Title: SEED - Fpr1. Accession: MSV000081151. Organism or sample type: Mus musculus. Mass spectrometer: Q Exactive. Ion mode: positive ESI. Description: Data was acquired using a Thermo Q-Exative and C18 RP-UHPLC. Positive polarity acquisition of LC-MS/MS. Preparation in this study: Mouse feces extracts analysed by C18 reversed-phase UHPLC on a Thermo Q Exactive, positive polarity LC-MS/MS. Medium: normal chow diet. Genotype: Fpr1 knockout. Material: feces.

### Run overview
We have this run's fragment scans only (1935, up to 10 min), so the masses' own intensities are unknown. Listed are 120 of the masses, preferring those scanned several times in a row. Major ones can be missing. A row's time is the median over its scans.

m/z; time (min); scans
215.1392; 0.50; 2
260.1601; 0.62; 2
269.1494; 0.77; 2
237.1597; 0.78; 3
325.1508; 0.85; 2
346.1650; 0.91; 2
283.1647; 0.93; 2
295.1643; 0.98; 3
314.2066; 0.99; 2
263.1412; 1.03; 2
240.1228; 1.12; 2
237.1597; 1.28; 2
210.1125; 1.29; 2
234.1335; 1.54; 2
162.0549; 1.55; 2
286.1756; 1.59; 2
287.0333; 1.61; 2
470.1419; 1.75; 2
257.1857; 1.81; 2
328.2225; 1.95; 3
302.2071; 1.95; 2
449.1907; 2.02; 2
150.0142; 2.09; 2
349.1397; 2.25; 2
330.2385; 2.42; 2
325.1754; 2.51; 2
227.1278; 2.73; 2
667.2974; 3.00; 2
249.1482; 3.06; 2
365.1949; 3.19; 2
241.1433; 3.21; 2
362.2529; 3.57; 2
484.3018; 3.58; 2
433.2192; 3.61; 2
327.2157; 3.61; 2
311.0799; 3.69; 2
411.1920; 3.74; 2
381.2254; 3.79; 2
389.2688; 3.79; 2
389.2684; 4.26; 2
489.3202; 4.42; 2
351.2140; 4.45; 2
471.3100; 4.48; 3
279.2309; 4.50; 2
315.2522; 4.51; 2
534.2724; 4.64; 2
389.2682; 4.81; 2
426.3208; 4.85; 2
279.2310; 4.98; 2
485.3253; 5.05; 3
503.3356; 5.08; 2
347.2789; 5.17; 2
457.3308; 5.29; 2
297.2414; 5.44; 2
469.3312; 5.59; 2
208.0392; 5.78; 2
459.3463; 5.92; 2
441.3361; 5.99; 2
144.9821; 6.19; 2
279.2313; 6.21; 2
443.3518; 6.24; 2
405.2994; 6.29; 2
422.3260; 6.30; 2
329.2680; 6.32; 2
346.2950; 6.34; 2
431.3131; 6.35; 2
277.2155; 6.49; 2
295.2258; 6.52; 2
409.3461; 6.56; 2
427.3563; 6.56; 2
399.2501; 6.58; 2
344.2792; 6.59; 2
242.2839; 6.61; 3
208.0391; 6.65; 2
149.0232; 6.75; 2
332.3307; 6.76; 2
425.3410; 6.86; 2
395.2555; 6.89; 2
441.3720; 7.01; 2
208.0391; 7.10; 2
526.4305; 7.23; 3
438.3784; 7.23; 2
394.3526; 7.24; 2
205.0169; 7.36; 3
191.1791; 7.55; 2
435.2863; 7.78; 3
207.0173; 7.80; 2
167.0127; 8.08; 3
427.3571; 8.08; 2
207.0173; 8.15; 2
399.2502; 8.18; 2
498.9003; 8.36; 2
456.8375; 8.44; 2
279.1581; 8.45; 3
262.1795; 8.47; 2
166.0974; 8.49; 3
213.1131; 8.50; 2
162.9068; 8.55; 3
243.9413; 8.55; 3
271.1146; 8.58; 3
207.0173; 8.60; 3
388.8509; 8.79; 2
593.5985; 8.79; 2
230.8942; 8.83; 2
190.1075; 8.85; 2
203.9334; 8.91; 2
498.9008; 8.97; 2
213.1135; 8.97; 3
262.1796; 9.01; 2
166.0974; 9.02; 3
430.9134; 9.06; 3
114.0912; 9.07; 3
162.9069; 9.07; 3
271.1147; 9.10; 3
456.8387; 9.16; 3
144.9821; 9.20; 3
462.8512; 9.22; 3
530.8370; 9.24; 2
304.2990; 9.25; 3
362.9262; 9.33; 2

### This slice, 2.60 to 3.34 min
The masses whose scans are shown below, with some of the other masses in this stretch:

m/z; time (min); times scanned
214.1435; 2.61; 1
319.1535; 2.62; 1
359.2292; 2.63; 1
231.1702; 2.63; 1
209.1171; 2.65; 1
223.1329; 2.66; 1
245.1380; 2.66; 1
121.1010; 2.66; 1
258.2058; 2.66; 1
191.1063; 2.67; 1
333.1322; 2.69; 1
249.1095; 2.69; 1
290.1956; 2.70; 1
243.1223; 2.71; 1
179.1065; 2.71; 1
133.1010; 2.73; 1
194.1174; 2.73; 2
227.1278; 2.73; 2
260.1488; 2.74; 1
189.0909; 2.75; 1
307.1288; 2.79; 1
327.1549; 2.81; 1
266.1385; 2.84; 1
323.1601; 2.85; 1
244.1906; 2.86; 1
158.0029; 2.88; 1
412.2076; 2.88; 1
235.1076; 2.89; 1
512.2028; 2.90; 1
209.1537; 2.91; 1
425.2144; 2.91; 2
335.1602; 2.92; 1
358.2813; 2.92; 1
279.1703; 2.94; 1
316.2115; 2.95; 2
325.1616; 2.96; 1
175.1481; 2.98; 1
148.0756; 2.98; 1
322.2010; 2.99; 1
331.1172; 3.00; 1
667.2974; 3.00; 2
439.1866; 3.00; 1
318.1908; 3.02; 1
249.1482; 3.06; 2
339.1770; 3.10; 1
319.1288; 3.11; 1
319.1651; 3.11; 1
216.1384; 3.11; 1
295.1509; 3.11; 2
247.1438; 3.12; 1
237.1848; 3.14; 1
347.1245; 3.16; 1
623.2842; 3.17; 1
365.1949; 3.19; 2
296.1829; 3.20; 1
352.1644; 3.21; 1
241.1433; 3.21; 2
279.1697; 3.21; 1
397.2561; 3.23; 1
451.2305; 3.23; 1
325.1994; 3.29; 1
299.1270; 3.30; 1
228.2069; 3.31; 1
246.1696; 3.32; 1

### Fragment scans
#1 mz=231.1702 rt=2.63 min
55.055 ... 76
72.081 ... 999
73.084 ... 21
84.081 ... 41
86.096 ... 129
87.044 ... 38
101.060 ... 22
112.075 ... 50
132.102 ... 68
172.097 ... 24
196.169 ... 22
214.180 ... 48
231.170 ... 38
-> Likely formula C11H22N2O3 ([M+H]+, ion C11H23N2O3+). Class: Carboxylic acids and derivatives.
Chance of each structure for C11H22N2O3 [M+H]+: Valylleucine, CC(C)CC(NC(=O)C(N)C(C)C)C(=O)O: 0.08; ValylIsoleucine, CCC(C)C(NC(=O)C(N)C(C)C)C(=O)O: 0.05; something else: 0.87
Peak assignments: 55.055 C4H7+ (loss of C7H16N2O3); 72.081 C4H10N+ (loss of C7H13NO3); 84.081 C5H10N+ (loss of C6H13NO3); 86.096 C5H12N+ (loss of C6H11NO3); 112.075 C6H10NO+ (loss of C5H13NO2); 132.102 C6H14NO2+ (loss of C5H9NO); 231.170 precursor

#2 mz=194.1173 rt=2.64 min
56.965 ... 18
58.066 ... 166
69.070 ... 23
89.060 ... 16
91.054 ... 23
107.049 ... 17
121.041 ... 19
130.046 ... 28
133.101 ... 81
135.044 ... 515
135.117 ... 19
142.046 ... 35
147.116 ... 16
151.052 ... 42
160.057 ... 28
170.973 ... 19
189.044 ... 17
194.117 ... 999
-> Composition C11H16NO2+; not identified further.
Peak assignments: 58.066 C3H8N+ (loss of C8H8O2); 69.070 C5H9+ (loss of C6H7NO2); 91.054 C7H7+ (loss of C4H9NO2); 133.101 C10H13+ (loss of CH3NO2); 135.044 C8H7O2+ (loss of C3H9N); 194.117 precursor

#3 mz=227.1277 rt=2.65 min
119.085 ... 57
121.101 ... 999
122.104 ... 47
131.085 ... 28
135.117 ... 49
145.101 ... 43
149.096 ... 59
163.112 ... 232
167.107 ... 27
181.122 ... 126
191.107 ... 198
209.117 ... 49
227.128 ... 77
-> Composition C12H19O4+; not identified further.
Peak assignments: 119.085 C9H11+ (loss of C3H8O4); 121.101 C9H13+ (loss of C3H6O4); 135.117 C10H15+ (loss of C2H4O4); 145.101 C11H13+; 149.096 C10H13O+ (loss of C2H6O3); 163.112 C11H15O+ (loss of CH2O2 + H2O); 181.122 C11H17O2+ (loss of CH2O2); 191.107 C12H15O2+ (loss of 2 H2O); 209.117 C12H17O3+ (loss of H2O); 227.128 precursor

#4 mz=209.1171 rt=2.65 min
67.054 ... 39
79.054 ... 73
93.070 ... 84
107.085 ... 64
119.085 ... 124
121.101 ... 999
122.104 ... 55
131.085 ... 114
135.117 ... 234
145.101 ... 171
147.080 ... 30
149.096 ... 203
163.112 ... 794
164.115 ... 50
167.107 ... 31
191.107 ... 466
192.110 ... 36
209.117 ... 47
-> Composition C12H17O3+; not identified further.
Peak assignments: 79.054 C6H7+ (loss of C6H10O3); 93.070 C7H9+ (loss of C5H8O3); 107.085 C8H11+ (loss of C4H6O3); 119.085 C9H11+ (loss of C3H6O3); 121.101 C9H13+ (loss of C3H4O3); 131.085 C10H11+ (loss of C2H6O3); 135.117 C10H15+ (loss of C2H2O3); 145.101 C11H13+ (loss of CH2O2 + H2O); 149.096 C10H13O+ (loss of C2H4O2); 163.112 C11H15O+ (loss of CH2O2); 191.107 C12H15O2+ (loss of H2O); 209.117 precursor

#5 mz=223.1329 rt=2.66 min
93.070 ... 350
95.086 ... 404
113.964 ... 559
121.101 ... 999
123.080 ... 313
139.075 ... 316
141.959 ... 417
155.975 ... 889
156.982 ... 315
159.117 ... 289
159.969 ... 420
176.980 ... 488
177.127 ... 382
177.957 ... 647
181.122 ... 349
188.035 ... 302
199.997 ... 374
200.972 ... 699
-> Losses from the precursor: C2H2O to 181.122, CH2O2 to 177.127, CH2O2 + H2O to 159.117. Fragments with one fitting formula: 159.117 C12H15+, 123.080 C8H11O+, 121.101 C9H13+, 95.086 C7H11+, 93.070 C7H9+. No formula scored well. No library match.

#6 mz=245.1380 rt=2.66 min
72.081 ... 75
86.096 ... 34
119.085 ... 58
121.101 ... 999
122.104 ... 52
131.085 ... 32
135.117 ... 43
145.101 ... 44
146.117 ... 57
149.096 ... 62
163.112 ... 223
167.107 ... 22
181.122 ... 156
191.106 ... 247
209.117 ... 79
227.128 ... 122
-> Likely formula C12H20O5 ([M+H]+, ion C12H21O5+).
Peak assignments: 119.085 C9H11+; 121.101 C9H13+ (loss of C3H8O5); 135.117 C10H15+ (loss of C2H6O5); 145.101 C11H13+; 149.096 C10H13O+; 163.112 C11H15O+; 181.122 C11H17O2+ (loss of CH2O2 + H2O); 191.106 C12H15O2+ (loss of 3 H2O); 209.117 C12H17O3+ (loss of 2 H2O); 227.128 C12H19O4+ (loss of H2O)

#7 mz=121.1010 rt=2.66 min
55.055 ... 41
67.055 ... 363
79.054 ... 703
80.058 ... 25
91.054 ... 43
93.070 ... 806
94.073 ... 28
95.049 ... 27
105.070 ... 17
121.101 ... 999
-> Composition C9H13+; not identified further.
Peak assignments: 55.055 C4H7+ (loss of C5H6); 67.055 C5H7+ (loss of C4H6); 79.054 C6H7+ (loss of C3H6); 91.054 C7H7+ (loss of C2H6); 93.070 C7H9+ (loss of C2H4); 121.101 precursor

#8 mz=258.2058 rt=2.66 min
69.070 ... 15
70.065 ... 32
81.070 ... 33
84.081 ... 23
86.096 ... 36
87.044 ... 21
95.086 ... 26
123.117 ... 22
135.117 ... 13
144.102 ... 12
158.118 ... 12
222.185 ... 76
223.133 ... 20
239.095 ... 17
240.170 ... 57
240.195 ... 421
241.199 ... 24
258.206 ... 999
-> Likely formula C14H27NO3 ([M+H]+, ion C14H28NO3+).
Chance of each structure for C14H27NO3 [M+H]+: CC1NC(CCCCCCCC(=O)O)CCC1O: 0.13; something else: 0.87
Peak assignments: 70.065 C4H8N+ (loss of C10H20O3); 81.070 C6H9+ (loss of C8H19NO3); 84.081 C5H10N+ (loss of C9H18O3); 86.096 C5H12N+ (loss of C9H16O3); 87.044 C4H7O2+ (loss of C10H21NO); 95.086 C7H11+ (loss of C7H17NO3); 123.117 C9H15+ (loss of C5H13NO3); 222.185 C14H24NO+ (loss of 2 H2O); 240.195 C14H26NO2+ (loss of H2O); 258.206 precursor

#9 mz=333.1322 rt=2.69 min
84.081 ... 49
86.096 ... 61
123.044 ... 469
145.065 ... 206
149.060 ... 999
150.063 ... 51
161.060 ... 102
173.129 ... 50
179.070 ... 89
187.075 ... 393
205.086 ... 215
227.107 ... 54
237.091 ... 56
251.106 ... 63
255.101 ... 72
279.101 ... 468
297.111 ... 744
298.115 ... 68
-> Composition C18H21O6+; not identified further.
Peak assignments: 123.044 C7H7O2+; 145.065 C10H9O+ (loss of C8H12O5); 149.060 C9H9O2+ (loss of C9H12O4); 161.060 C10H9O2+ (loss of C8H12O4); 179.070 C10H11O3+ (loss of C8H10O3); 187.075 C12H11O2+ (loss of C6H10O4); 205.086 C12H13O3+ (loss of C6H8O3); 227.107 C15H15O2+ (loss of C3H6O4); 237.091 C16H13O2+; 251.106 C17H15O2+; 255.101 C16H15O3+ (loss of C2H6O3); 279.101 C18H15O3+ (loss of 3 H2O); 297.111 C18H17O4+ (loss of 2 H2O)

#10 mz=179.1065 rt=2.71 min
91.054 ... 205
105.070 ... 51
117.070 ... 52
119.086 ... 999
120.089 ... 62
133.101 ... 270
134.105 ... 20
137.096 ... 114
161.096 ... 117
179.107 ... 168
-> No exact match. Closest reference: 3-hydroxy-4,6-nonadienoic acid, CCC=CC=CC(O)CC(=O)O ([M+H-H2O]+ 153.0910), shifted by +26.0157 (+C2H2). Ion formula C11H15O2+. Reads as C2H2 more (two carbons and a double bond). The link is tentative.
Peak assignments: 91.054 C7H7+ (loss of C4H8O2); 105.070 C8H9+ (loss of C3H6O2); 117.070 C9H9+ (loss of C2H6O2); 119.086 C9H11+ (loss of C2H4O2); 133.101 C10H13+ (loss of CH2O2); 137.096 C9H13O+ (loss of C2H2O); 161.096 C11H13O+ (loss of H2O); 179.107 precursor

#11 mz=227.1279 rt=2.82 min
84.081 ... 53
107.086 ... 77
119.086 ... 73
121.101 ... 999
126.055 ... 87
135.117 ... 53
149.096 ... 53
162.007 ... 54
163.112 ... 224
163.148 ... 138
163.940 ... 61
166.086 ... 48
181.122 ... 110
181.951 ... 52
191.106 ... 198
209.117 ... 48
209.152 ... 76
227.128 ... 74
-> Comes out with scan 6, and together they fit one molecule, C12H20O5, as [M+H]+ there and [M+H-H2O]+ here. The ion is then C12H19O4+.
Peak assignments: 107.086 C8H11+ (loss of C4H8O4); 119.086 C9H11+ (loss of C3H8O4); 121.101 C9H13+ (loss of C3H6O4); 135.117 C10H15+ (loss of C2H4O4); 149.096 C10H13O+ (loss of C2H6O3); 163.112 C11H15O+ (loss of CH2O2 + H2O); 181.122 C11H17O2+ (loss of CH2O2); 191.106 C12H15O2+ (loss of 2 H2O); 209.117 C12H17O3+ (loss of H2O); 227.128 precursor

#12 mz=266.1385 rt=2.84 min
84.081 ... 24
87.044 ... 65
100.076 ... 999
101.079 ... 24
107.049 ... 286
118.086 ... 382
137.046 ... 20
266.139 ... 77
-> Composition C14H20NO4+; not identified further.
Peak assignments: 87.044 C4H7O2+ (loss of C10H13NO2); 100.076 C5H10NO+ (loss of C9H10O3); 107.049 C7H7O+ (loss of C7H13NO3); 118.086 C5H12NO2+ (loss of C9H8O2); 266.139 precursor

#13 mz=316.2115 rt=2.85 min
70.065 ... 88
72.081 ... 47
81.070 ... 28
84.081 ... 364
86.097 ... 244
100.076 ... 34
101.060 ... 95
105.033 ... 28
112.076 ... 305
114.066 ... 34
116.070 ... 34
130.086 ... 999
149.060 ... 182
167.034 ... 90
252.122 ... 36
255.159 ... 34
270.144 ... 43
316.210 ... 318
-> Ion formula probably C16H30NO5+.
Peak assignments: 70.065 C4H8N+; 72.081 C4H10N+; 84.081 C5H10N+; 86.097 C5H12N+; 101.060 C5H9O2+; 112.076 C6H10NO+; 130.086 C6H12NO2+ (loss of C10H18O3); 149.060 C9H9O2+; 167.034 C8H7O4+; 316.210 precursor

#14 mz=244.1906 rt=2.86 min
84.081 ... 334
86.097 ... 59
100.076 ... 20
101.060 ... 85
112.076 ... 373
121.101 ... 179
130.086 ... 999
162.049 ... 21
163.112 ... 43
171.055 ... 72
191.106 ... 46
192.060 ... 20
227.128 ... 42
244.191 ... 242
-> Likely formula C13H25NO3 ([M+H]+, ion C13H26NO3+).
Peak assignments: 84.081 C5H10N+ (loss of C8H16O3); 86.097 C5H12N+ (loss of C8H14O3); 101.060 C5H9O2+ (loss of C8H17NO); 112.076 C6H10NO+ (loss of C7H16O2); 121.101 C9H13+; 130.086 C6H12NO2+ (loss of C7H14O); 163.112 C11H15O+; 244.191 precursor

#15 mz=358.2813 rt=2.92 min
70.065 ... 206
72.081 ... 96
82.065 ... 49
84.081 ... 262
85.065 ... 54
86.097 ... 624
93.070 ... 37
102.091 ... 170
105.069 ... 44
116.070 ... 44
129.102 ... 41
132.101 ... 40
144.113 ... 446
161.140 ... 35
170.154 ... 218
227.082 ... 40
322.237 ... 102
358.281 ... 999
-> Likely formula C17H35N5O3 ([M+H]+, ion C17H36N5O3+). Class: Carboxylic acids and derivatives. A better scan would help confirm this.
Chance of each structure for C17H35N5O3 [M+H]+: CC(C)CC(=O)NC(CC(C)C)C(=O)NC(CO)CCCNC(=N)N (in silico): 0.10; something else: 0.90
Peak assignments: 70.065 C4H8N+; 72.081 C4H10N+; 82.065 C5H8N+; 84.081 C5H10N+; 85.065 C5H9O+; 86.097 C5H12N+; 93.070 C7H9+; 102.091 C5H12NO+; 105.069 C8H9+; 116.070 C5H10NO2+; 129.102 C6H13N2O+; 132.101 C6H14NO2+; 144.113 C6H14N3O+; 161.140 C6H17N4O+ (loss of C11H19NO2); 170.154 C10H20NO+ (loss of C7H16N4O2); 322.237 C17H30N4O2+•; 358.281 precursor

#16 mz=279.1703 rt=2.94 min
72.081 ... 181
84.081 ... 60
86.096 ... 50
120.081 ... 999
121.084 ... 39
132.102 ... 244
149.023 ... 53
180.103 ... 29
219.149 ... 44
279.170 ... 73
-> Likely formula C15H22N2O3 ([M+H]+, ion C15H23N2O3+). Class: Carboxylic acids and derivatives.
Peak assignments: 72.081 C4H10N+; 84.081 C5H10N+ (loss of C10H13NO3); 86.096 C5H12N+ (loss of C10H11NO3); 120.081 C8H10N+ (loss of C7H13NO3); 132.102 C6H14NO2+ (loss of C9H9NO); 149.023 C8H5O3+ (loss of C7H18N2); 219.149 C13H19N2O+ (loss of C2H4O2); 279.170 precursor

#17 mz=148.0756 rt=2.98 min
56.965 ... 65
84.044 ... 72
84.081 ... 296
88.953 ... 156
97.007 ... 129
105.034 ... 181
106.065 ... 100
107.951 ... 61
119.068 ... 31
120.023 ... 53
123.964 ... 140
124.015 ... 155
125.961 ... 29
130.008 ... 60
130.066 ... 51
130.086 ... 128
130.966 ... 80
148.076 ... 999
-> Likely formula C9H9NO ([M+H]+, ion C9H10NO+).

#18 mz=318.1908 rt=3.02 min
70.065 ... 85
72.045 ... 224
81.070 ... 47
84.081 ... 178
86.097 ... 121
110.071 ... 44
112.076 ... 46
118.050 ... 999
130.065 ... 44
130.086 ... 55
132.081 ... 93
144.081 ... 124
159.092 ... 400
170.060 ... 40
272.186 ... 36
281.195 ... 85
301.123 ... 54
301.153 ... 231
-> Ion formula probably C15H28NO6+. This spectrum alone may not be enough to confirm it.
Peak assignments: 81.070 C6H9+

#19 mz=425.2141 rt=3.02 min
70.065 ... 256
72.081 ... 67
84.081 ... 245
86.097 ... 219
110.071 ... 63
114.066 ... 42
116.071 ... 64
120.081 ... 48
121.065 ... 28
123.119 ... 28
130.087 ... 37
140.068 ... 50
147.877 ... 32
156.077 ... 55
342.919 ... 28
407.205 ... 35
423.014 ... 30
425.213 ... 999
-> Losses from the precursor: H2O to 407.205. Fragments with one fitting formula: 130.087 C6H12NO2+, 121.065 C8H9O+, 120.081 C8H10N+, 116.071 C5H10NO2+, 110.071 C5H8N3+, 86.097 C5H12N+, 84.081 C5H10N+, 72.081 C4H10N+, 70.065 C4H8N+. Possible markers: 120.081 (phenylalanine immonium), 110.071 (histidine immonium), 86.097 (leucine or isoleucine immonium). Formula candidates: C18H29N6O6+ 0.16. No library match.

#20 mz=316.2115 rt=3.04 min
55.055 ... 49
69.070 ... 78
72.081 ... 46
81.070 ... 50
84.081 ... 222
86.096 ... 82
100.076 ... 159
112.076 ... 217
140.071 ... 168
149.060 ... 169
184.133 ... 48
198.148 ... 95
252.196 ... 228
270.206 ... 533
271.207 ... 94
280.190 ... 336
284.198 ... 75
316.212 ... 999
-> Likely formula C16H29NO5 ([M+H]+, ion C16H30NO5+).
Peak assignments: 55.055 C4H7+; 69.070 C5H9+; 72.081 C4H10N+; 81.070 C6H9+; 84.081 C5H10N+; 86.096 C5H12N+; 100.076 C5H10NO+; 112.076 C6H10NO+; 140.071 C7H10NO2+ (loss of C9H20O3); 149.060 C9H9O2+; 184.133 C10H18NO2+ (loss of C6H12O3); 198.148 C11H20NO2+ (loss of C5H10O3); 252.196 C15H26NO2+ (loss of CH2O2 + H2O); 270.206 C15H28NO3+ (loss of CH2O2); 280.190 C16H26NO3+ (loss of 2 H2O); 316.212 precursor

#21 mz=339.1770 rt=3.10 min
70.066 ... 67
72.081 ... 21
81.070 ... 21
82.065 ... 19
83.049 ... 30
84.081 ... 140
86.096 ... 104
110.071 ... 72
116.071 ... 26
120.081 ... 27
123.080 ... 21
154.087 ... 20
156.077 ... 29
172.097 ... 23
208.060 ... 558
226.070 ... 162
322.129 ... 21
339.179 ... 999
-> Fragments with one fitting formula: 110.071 C5H8N3+, 86.096 C5H12N+, 84.081 C5H10N+, 83.049 C5H7O+, 70.066 C4H8N+. Possible markers: 86.096 (leucine or isoleucine immonium), 84.081 (lysine or pipecolate immonium). Formula candidates: C14H23N6O4+ 0.14. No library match.

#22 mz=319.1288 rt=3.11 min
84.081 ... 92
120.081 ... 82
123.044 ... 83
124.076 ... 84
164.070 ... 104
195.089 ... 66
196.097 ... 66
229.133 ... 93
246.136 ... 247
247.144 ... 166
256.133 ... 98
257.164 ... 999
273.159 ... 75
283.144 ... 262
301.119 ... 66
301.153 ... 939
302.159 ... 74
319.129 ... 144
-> Ion formula probably C16H19N2O5+. This spectrum alone may not be enough to confirm it. Much of the strong signal is not assigned to this ion.

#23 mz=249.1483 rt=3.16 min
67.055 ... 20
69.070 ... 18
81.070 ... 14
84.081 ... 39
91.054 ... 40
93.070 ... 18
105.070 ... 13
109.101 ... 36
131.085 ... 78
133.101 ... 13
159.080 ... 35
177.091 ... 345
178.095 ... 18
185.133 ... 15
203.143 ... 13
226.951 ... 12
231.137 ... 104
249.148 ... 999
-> Formula only (level 4): ion C15H21O3+; adduct uncertain.
Peak assignments: 67.055 C5H7+ (loss of C10H14O3); 69.070 C5H9+ (loss of C10H12O3); 81.070 C6H9+ (loss of C9H12O3); 91.054 C7H7+ (loss of C8H14O3); 93.070 C7H9+ (loss of C8H12O3); 109.101 C8H13+ (loss of C7H8O3); 131.085 C10H11+ (loss of C5H10O3); 159.080 C11H11O+ (loss of C4H10O2); 177.091 C11H13O2+ (loss of C4H8O); 185.133 C14H17+ (loss of CH2O2 + H2O); 231.137 C15H19O2+ (loss of H2O); 249.148 precursor

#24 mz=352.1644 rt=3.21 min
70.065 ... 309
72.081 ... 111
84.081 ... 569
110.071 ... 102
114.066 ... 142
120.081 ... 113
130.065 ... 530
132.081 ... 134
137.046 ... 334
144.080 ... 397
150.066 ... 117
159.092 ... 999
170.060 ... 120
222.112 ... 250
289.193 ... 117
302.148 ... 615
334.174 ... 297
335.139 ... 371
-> Likely Trp-Phe, NC(Cc1c[nH]c2ccccc12)C(=O)NC(Cc1ccccc1)C(=O)O or a close isomer (C20H21N3O3, [M+H]+). Class: Carboxylic acids and derivatives.
Peak assignments: 70.065 C4H8N+; 72.081 C4H10N+; 84.081 C5H10N+; 110.071 C5H8N3+; 114.066 C4H8N3O+; 120.081 C8H10N+; 130.065 C9H8N+; 132.081 C9H10N+; 144.080 C10H10N+; 150.066 C7H8N3O+; 159.092 C10H11N2+ (loss of C10H11NO3); 170.060 C11H8NO+ (loss of C9H14N2O2); 222.112 C12H16NO3+ (loss of C8H6N2); 302.148 C16H20N3O3+ (loss of C4H2); 335.139 C20H19N2O3+ (loss of NH3)

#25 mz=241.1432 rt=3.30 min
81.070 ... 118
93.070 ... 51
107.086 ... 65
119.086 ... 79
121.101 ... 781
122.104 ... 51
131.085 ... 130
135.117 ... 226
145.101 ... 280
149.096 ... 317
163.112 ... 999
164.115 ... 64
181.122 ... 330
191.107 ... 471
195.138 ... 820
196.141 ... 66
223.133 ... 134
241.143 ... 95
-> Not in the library, but it fragments like 6-Acetoxy-piliformic-acid (CC(=O)OCCCCCC=C(C(=O)O)C(C)C(=O)O) offset by -31.9898 = -O2. Ion C13H21O4+, neutral C13H20O4. The link is tentative.
Peak assignments: 93.070 C7H9+ (loss of C6H12O4); 121.101 C9H13+ (loss of C4H8O4); 131.085 C10H11+; 135.117 C10H15+ (loss of C3H6O4); 145.101 C11H13+; 149.096 C10H13O+ (loss of C3H8O3); 163.112 C11H15O+ (loss of C2H6O3); 181.122 C11H17O2+ (loss of C2H4O2); 195.138 C12H19O2+ (loss of CH2O2); 223.133 C13H19O3+ (loss of H2O); 241.143 precursor

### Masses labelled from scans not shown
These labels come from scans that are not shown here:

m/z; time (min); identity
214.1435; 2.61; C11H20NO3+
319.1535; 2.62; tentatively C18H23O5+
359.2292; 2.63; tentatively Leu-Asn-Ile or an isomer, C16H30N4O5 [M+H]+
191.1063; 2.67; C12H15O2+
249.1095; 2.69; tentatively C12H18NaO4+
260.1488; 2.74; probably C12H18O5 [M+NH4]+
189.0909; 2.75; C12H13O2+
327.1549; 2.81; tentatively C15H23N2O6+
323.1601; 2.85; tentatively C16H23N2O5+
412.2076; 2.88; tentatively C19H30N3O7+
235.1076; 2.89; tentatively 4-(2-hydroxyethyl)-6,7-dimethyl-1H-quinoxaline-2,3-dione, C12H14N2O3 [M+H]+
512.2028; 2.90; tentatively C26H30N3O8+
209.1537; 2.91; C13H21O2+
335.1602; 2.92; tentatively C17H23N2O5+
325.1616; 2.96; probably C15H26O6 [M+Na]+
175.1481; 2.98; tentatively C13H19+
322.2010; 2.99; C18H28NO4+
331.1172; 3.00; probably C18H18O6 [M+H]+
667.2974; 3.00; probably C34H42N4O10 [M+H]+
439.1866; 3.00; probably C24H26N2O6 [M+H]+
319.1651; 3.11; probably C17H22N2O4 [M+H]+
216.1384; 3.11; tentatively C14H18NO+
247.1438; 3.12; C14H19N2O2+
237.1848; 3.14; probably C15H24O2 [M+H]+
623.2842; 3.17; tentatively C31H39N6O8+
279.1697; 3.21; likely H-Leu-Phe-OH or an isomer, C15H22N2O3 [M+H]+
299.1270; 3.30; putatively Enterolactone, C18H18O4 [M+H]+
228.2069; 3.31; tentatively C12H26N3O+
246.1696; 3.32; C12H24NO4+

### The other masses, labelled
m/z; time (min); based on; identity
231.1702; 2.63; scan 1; probably C11H22N2O3 [M+H]+
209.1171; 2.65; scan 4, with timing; probably [M+H-2H2O]+ of the molecule that gives 245.1380 (C12H20O5)
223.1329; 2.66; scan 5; no label
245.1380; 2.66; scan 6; probably C12H20O5 [M+H]+
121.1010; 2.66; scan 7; C9H13+
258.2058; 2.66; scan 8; probably C14H27NO3 [M+H]+
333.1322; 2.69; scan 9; C18H21O6+
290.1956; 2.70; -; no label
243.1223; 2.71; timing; probably [M+H]+ of the molecule that gives 260.1488 (C12H18O5)
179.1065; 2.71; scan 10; C11H15O2+
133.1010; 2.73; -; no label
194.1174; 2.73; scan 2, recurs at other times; C11H16NO2+ (perhaps background, or a peak's tail)
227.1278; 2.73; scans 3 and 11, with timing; probably [M+H-H2O]+ of the molecule that gives 245.1380 (C12H20O5)
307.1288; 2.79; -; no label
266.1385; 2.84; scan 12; C14H20NO4+
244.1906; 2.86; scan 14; probably C13H25NO3 [M+H]+
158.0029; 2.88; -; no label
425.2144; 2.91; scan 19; no label
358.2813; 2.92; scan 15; probably C17H35N5O3 [M+H]+
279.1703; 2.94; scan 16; probably C15H22N2O3 [M+H]+
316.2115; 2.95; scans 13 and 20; probably C16H29NO5 [M+H]+
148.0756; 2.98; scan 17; probably C9H9NO [M+H]+
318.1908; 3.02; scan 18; tentatively C15H28NO6+
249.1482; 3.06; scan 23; C15H21O3+
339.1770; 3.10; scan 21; no label
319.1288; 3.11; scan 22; tentatively C16H19N2O5+ (the spectrum may be mixed)
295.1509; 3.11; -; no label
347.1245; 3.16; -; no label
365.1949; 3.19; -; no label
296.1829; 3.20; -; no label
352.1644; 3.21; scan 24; likely Trp-Phe or an isomer, C20H21N3O3 [M+H]+
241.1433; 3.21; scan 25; C13H21O4+
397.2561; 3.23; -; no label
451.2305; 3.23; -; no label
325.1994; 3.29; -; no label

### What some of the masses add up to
- At 2.66 min, 3 masses probably come from one molecule, C12H20O5: 245.1380 [M+H]+, 227.1278 [M+H-H2O]+ and 209.1171 [M+H-2H2O]+.
- At 2.74 min, 2 masses probably come from one molecule, C12H18O5: 260.1488 [M+NH4]+ and 243.1223 [M+H]+.